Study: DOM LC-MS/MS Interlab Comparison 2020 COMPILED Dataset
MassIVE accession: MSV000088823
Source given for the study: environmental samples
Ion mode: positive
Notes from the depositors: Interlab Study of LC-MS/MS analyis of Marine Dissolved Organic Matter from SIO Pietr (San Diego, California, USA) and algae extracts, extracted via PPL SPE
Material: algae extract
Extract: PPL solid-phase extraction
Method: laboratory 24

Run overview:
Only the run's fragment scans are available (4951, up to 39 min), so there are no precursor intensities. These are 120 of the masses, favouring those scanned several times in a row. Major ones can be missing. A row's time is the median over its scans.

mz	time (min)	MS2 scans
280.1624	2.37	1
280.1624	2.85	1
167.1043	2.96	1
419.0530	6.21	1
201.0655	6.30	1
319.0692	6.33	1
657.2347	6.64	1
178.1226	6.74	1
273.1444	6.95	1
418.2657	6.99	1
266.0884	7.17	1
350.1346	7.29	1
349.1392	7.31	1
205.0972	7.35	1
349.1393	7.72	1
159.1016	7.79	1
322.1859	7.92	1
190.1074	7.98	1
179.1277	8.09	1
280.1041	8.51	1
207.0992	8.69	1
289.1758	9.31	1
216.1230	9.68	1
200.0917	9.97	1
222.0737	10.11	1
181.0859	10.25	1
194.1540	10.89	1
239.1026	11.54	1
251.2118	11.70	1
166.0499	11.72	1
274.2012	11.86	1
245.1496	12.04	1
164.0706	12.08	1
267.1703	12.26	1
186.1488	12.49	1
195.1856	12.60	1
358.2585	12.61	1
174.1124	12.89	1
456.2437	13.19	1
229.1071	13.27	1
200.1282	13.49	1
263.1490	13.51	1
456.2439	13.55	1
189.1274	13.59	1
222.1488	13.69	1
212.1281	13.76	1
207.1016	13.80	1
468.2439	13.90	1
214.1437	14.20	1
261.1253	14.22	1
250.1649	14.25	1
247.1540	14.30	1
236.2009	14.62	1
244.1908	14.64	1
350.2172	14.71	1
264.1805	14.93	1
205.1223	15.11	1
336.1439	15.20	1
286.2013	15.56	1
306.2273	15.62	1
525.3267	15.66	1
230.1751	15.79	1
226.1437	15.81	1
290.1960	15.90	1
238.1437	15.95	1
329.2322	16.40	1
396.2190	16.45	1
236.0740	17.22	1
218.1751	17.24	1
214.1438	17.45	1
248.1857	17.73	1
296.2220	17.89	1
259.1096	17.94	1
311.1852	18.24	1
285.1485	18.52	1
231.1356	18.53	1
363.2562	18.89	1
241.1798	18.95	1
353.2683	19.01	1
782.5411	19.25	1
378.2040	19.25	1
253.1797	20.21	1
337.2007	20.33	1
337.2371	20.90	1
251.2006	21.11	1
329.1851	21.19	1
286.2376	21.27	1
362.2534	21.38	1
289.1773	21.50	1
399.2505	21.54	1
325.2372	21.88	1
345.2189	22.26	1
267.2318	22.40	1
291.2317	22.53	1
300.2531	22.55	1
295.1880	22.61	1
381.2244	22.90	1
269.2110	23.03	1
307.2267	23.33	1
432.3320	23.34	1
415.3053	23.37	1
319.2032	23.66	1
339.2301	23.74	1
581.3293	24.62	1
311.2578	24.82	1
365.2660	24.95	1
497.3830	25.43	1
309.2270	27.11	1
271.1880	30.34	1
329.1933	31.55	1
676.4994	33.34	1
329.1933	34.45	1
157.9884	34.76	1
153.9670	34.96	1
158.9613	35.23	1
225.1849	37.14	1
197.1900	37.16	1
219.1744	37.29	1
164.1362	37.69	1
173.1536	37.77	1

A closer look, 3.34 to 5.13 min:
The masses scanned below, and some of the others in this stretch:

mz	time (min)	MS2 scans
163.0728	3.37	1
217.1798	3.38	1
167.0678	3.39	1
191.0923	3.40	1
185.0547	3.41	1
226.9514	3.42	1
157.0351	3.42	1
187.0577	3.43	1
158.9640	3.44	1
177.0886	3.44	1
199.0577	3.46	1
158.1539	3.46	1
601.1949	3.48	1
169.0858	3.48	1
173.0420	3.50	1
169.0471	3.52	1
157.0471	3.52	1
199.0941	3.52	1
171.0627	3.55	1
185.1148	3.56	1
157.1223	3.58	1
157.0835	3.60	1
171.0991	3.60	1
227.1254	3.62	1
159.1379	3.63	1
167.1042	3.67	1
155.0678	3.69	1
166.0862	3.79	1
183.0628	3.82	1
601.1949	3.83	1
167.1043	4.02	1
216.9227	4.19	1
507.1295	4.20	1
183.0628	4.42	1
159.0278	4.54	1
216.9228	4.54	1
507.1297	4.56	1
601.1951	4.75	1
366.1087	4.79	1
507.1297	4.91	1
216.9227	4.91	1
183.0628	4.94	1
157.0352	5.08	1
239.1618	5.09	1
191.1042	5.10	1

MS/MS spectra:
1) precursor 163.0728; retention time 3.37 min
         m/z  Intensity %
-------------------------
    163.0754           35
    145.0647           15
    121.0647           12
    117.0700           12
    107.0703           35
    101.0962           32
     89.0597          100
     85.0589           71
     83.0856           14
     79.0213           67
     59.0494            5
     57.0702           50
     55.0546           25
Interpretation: Ion C10H11O2+, likely [M+H]+ of C10H10O2; structure open.

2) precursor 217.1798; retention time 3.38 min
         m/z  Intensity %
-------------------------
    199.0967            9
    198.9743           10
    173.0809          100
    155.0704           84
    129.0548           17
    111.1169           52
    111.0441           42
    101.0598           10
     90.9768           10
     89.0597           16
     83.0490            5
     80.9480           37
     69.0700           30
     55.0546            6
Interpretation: Ion formula probably C12H25O3+.

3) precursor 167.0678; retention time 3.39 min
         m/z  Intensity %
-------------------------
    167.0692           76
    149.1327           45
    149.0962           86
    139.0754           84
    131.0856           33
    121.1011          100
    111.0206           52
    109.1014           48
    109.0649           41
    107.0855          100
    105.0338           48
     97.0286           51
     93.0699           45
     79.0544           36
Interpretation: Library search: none. Formula: undetermined. Fragments with one fitting formula: 97.0286 C5H5O2+.

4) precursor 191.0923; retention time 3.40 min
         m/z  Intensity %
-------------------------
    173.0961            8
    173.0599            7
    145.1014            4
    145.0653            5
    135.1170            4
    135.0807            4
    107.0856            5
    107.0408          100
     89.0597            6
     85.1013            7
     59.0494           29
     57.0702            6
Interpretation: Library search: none. Formula: undetermined. Mass differences fit C5H8O4 to 59.0494. Fragments with one fitting formula: 89.0597 C4H9O2+, 85.1013 C6H13+, 59.0494 C3H7O+, 57.0702 C4H9+.

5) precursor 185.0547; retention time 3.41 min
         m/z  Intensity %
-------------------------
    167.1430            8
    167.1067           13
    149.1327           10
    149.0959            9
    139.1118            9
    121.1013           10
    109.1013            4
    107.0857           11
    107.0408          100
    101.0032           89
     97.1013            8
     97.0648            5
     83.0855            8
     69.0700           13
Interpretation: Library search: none. Formula: undetermined.

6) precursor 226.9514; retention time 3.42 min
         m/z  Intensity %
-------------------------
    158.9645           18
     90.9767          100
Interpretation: Likely salt cluster ion. (p = 0.97)

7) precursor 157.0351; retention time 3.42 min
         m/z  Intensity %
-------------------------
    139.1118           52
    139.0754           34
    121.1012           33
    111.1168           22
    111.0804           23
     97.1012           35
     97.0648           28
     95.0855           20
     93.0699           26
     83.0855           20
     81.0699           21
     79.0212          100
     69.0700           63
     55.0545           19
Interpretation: Ion formula probably C4H13O2S2+. Much of the strong signal is not assigned to this ion.

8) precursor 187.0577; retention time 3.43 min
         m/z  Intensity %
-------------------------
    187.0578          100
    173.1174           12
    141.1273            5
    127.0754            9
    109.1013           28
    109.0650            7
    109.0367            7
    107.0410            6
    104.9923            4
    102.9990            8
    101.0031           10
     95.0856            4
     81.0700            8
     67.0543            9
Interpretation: Ion formula probably C6H12NaO5+. Another ion of the same compound would help confirm this.

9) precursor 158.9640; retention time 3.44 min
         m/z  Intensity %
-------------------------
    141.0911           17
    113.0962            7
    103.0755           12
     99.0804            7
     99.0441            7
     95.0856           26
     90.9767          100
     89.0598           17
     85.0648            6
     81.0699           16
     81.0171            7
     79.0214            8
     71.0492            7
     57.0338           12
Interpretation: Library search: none. Formula: undetermined.

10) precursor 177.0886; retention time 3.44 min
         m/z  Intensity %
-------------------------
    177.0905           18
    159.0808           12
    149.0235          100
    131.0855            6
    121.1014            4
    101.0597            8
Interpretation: The ion is C9H14NaO2+. Another ion of the same compound would help confirm this. Much of the strong signal is not assigned to this ion.

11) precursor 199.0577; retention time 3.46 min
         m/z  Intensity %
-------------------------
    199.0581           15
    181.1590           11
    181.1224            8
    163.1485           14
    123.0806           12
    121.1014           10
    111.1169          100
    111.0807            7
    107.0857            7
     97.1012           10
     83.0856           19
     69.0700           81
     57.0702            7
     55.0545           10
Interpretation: Ion formula probably C7H12NaO5+.

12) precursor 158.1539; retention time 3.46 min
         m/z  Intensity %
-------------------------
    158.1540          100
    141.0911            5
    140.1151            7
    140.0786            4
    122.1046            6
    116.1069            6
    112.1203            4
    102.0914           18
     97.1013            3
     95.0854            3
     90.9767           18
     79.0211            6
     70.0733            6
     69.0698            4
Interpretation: Ion formula probably C9H20NO+.

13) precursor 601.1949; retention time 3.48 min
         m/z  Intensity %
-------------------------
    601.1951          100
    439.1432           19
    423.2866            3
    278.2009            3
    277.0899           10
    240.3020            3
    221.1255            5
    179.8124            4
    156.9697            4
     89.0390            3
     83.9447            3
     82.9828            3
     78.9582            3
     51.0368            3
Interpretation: Ion C21H38NaO18+, likely [M+Na]+ of C21H38O18; structure open. (p = 0.96). Class: Glycerolipids.
Peak assignments: 601.1951 C21H38NaO18+ precursor; 439.1432 C15H28NaO13+; 277.0899 C9H18NaO8+; 89.0390 C7H5+

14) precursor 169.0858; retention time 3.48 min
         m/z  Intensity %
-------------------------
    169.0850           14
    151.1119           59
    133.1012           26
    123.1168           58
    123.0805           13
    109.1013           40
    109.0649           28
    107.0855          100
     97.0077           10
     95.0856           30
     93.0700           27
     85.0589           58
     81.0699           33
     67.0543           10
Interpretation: Ion C9H13O3+, likely [M+H]+ of C9H12O3; structure open. (p = 0.75).
Peak assignments: 169.0850 C9H13O3+ precursor; 123.0805 C8H11O+; 109.0649 C7H9O+; 107.0855 C8H11+; 95.0856 C7H11+; 93.0700 C7H9+; 81.0699 C6H9+; 67.0543 C5H7+

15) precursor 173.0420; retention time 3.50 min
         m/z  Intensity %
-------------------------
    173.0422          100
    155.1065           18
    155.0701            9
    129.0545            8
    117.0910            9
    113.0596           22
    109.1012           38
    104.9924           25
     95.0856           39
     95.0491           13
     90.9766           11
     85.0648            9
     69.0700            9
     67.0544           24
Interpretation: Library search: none. Formula: undetermined.

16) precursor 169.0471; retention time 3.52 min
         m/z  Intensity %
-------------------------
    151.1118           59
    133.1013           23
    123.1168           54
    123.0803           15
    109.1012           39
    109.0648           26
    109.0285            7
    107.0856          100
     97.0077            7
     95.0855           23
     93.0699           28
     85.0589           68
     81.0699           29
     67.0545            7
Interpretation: Ion formula probably C6H10NaO4+. This scan alone may not settle the call. Much of the strong signal is not assigned to this ion.

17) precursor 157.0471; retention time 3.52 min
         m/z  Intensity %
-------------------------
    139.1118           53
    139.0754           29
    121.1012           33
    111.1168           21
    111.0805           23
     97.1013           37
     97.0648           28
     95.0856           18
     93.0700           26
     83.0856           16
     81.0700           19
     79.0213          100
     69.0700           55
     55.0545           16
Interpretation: Ion formula probably C5H10NaO4+. Much of the strong signal is not assigned to this ion.

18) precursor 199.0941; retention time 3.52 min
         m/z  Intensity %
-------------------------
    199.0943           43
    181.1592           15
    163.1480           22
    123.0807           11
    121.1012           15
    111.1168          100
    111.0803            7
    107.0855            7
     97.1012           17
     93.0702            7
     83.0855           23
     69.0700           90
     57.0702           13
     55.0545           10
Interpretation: Ion formula probably C8H16NaO4+. (p = 0.77).
Peak assignments: 199.0943 C8H16NaO4+ precursor; 123.0807 C8H11O+; 111.0803 C7H11O+; 107.0855 C8H11+; 97.1012 C7H13+; 93.0702 C7H9+; 83.0855 C6H11+; 69.0700 C5H9+; 57.0702 C4H9+; 55.0545 C4H7+

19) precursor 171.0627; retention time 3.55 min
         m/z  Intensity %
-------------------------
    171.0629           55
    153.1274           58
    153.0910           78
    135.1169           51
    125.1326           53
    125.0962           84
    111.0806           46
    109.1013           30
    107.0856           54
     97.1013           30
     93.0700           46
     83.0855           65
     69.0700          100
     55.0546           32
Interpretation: Ion C6H12NaO4+, likely [M+Na]+ of C6H12O4; structure open.

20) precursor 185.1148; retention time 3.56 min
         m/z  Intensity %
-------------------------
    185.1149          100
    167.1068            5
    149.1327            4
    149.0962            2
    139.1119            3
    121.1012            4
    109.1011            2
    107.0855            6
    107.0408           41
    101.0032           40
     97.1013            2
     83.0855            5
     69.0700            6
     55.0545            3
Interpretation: Ion formula probably C8H18NaO3+.

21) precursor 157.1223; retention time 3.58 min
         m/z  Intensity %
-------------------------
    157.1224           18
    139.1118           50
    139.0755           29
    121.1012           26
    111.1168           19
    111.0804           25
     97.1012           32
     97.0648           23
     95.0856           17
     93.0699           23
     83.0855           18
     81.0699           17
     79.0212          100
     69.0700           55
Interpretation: Ion C9H17O2+, likely [M+H]+ of C9H16O2; structure open. (p = 0.95).
Peak assignments: 157.1224 C9H17O2+ precursor; 139.1118 C9H15O+; 111.1168 C8H15+; 111.0804 C7H11O+; 97.1012 C7H13+; 97.0648 C6H9O+; 95.0856 C7H11+; 93.0699 C7H9+; 83.0855 C6H11+; 81.0699 C6H9+; 69.0700 C5H9+
Structure candidates for C9H16O2 [M+H]+, most likely first: Delta-nonalactone, CCCCC1CCCC(=O)O1: 10%; other: 90%

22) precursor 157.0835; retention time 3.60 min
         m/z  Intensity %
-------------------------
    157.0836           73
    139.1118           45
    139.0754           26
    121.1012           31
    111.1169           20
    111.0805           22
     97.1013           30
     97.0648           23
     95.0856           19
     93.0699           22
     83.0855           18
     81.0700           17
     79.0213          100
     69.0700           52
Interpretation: Ion C6H14NaO3+, likely [M+Na]+ of C6H14O3; structure open. Much of the strong signal is not assigned to this ion.

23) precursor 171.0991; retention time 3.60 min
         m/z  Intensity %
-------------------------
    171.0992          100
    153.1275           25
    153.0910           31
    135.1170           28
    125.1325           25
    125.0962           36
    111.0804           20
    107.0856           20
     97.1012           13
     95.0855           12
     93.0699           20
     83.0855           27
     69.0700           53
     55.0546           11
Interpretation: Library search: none. Formula: undetermined.

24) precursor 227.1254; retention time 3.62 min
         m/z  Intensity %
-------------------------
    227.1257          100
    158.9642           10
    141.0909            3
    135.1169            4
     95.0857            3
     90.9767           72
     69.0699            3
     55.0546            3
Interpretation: The ion is C10H20NaO4+. Another ion of the same compound would help confirm this.

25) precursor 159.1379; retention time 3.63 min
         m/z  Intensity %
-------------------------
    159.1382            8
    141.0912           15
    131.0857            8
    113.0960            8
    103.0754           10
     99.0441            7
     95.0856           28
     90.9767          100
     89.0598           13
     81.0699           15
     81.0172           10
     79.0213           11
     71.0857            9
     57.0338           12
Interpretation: Ion C9H19O2+, likely [M+H]+ of C9H18O2; structure open.

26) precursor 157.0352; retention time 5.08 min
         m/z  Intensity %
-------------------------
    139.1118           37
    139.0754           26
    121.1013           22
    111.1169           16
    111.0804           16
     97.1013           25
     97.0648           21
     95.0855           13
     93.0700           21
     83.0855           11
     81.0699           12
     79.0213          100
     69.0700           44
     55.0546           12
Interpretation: Ion formula probably C4H13O2S2+. Much of the strong signal is not assigned to this ion.

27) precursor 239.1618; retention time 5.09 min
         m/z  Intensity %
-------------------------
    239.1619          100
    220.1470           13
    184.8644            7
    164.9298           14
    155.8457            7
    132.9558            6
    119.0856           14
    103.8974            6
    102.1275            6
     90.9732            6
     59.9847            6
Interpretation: Ion formula probably C12H24NaO3+. Another ion of the same compound would help confirm this.

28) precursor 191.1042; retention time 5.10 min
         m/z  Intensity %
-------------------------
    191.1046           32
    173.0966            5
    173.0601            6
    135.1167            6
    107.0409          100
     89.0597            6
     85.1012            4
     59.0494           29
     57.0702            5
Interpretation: Ion formula probably C10H16NaO2+. This scan alone may not settle the call. Much of the strong signal is not assigned to this ion.

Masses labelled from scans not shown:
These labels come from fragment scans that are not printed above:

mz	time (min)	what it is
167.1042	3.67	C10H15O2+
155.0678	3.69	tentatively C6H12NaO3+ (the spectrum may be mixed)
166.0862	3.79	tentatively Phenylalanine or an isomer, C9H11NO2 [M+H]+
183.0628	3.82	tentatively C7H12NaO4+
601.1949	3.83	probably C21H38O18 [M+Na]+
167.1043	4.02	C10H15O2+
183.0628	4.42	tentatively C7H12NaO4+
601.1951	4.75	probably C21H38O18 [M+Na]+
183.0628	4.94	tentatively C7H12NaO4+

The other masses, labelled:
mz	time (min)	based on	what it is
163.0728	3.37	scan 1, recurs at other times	probably C10H10O2 [M+H]+ (perhaps background, or a peak's tail)
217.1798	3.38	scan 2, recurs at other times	tentatively C12H25O3+ (perhaps background, or a peak's tail)
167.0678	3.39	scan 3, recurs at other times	unknown (perhaps background, or a peak's tail)
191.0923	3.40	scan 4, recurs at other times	unknown (perhaps background, or a peak's tail)
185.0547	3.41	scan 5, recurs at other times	unknown (perhaps background, or a peak's tail)
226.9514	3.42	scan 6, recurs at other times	probably a salt cluster ion (perhaps background, or a peak's tail)
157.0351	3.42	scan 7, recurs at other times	tentatively C4H13O2S2+ (the spectrum may be mixed) (perhaps background, or a peak's tail)
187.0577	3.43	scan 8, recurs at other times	tentatively C6H12NaO5+ (perhaps background, or a peak's tail)
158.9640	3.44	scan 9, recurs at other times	unknown (perhaps background, or a peak's tail)
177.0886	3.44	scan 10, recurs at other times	probably C9H14NaO2+ (the spectrum may be mixed) (perhaps background, or a peak's tail)
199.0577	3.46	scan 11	tentatively C7H12NaO5+
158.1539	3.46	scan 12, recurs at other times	tentatively C9H20NO+ (perhaps background, or a peak's tail)
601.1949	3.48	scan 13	probably C21H38O18 [M+Na]+
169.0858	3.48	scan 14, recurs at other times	probably C9H12O3 [M+H]+ (perhaps background, or a peak's tail)
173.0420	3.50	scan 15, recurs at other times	unknown (perhaps background, or a peak's tail)
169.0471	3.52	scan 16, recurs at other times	tentatively C6H10NaO4+ (the spectrum may be mixed) (perhaps background, or a peak's tail)
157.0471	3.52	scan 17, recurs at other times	tentatively C5H10NaO4+ (the spectrum may be mixed) (perhaps background, or a peak's tail)
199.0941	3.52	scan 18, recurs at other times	tentatively C8H16NaO4+ (perhaps background, or a peak's tail)
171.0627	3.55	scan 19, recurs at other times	probably C6H12O4 [M+Na]+ (perhaps background, or a peak's tail)
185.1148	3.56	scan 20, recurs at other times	tentatively C8H18NaO3+ (perhaps background, or a peak's tail)
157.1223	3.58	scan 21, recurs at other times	probably C9H16O2 [M+H]+ (perhaps background, or a peak's tail)
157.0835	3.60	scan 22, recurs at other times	probably C6H14O3 [M+Na]+ (the spectrum may be mixed) (perhaps background, or a peak's tail)
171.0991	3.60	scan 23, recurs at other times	unknown (perhaps background, or a peak's tail)
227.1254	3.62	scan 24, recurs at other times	probably C10H20NaO4+ (perhaps background, or a peak's tail)
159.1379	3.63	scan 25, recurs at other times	probably C9H18O2 [M+H]+ (perhaps background, or a peak's tail)
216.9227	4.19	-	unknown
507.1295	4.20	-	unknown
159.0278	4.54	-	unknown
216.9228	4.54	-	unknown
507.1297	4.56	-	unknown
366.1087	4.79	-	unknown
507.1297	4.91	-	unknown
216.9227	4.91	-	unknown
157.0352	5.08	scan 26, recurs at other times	tentatively C4H13O2S2+ (the spectrum may be mixed) (perhaps background, or a peak's tail)
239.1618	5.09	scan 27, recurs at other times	tentatively C12H24NaO3+ (perhaps background, or a peak's tail)
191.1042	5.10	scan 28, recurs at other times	tentatively C10H16NaO2+ (the spectrum may be mixed) (perhaps background, or a peak's tail)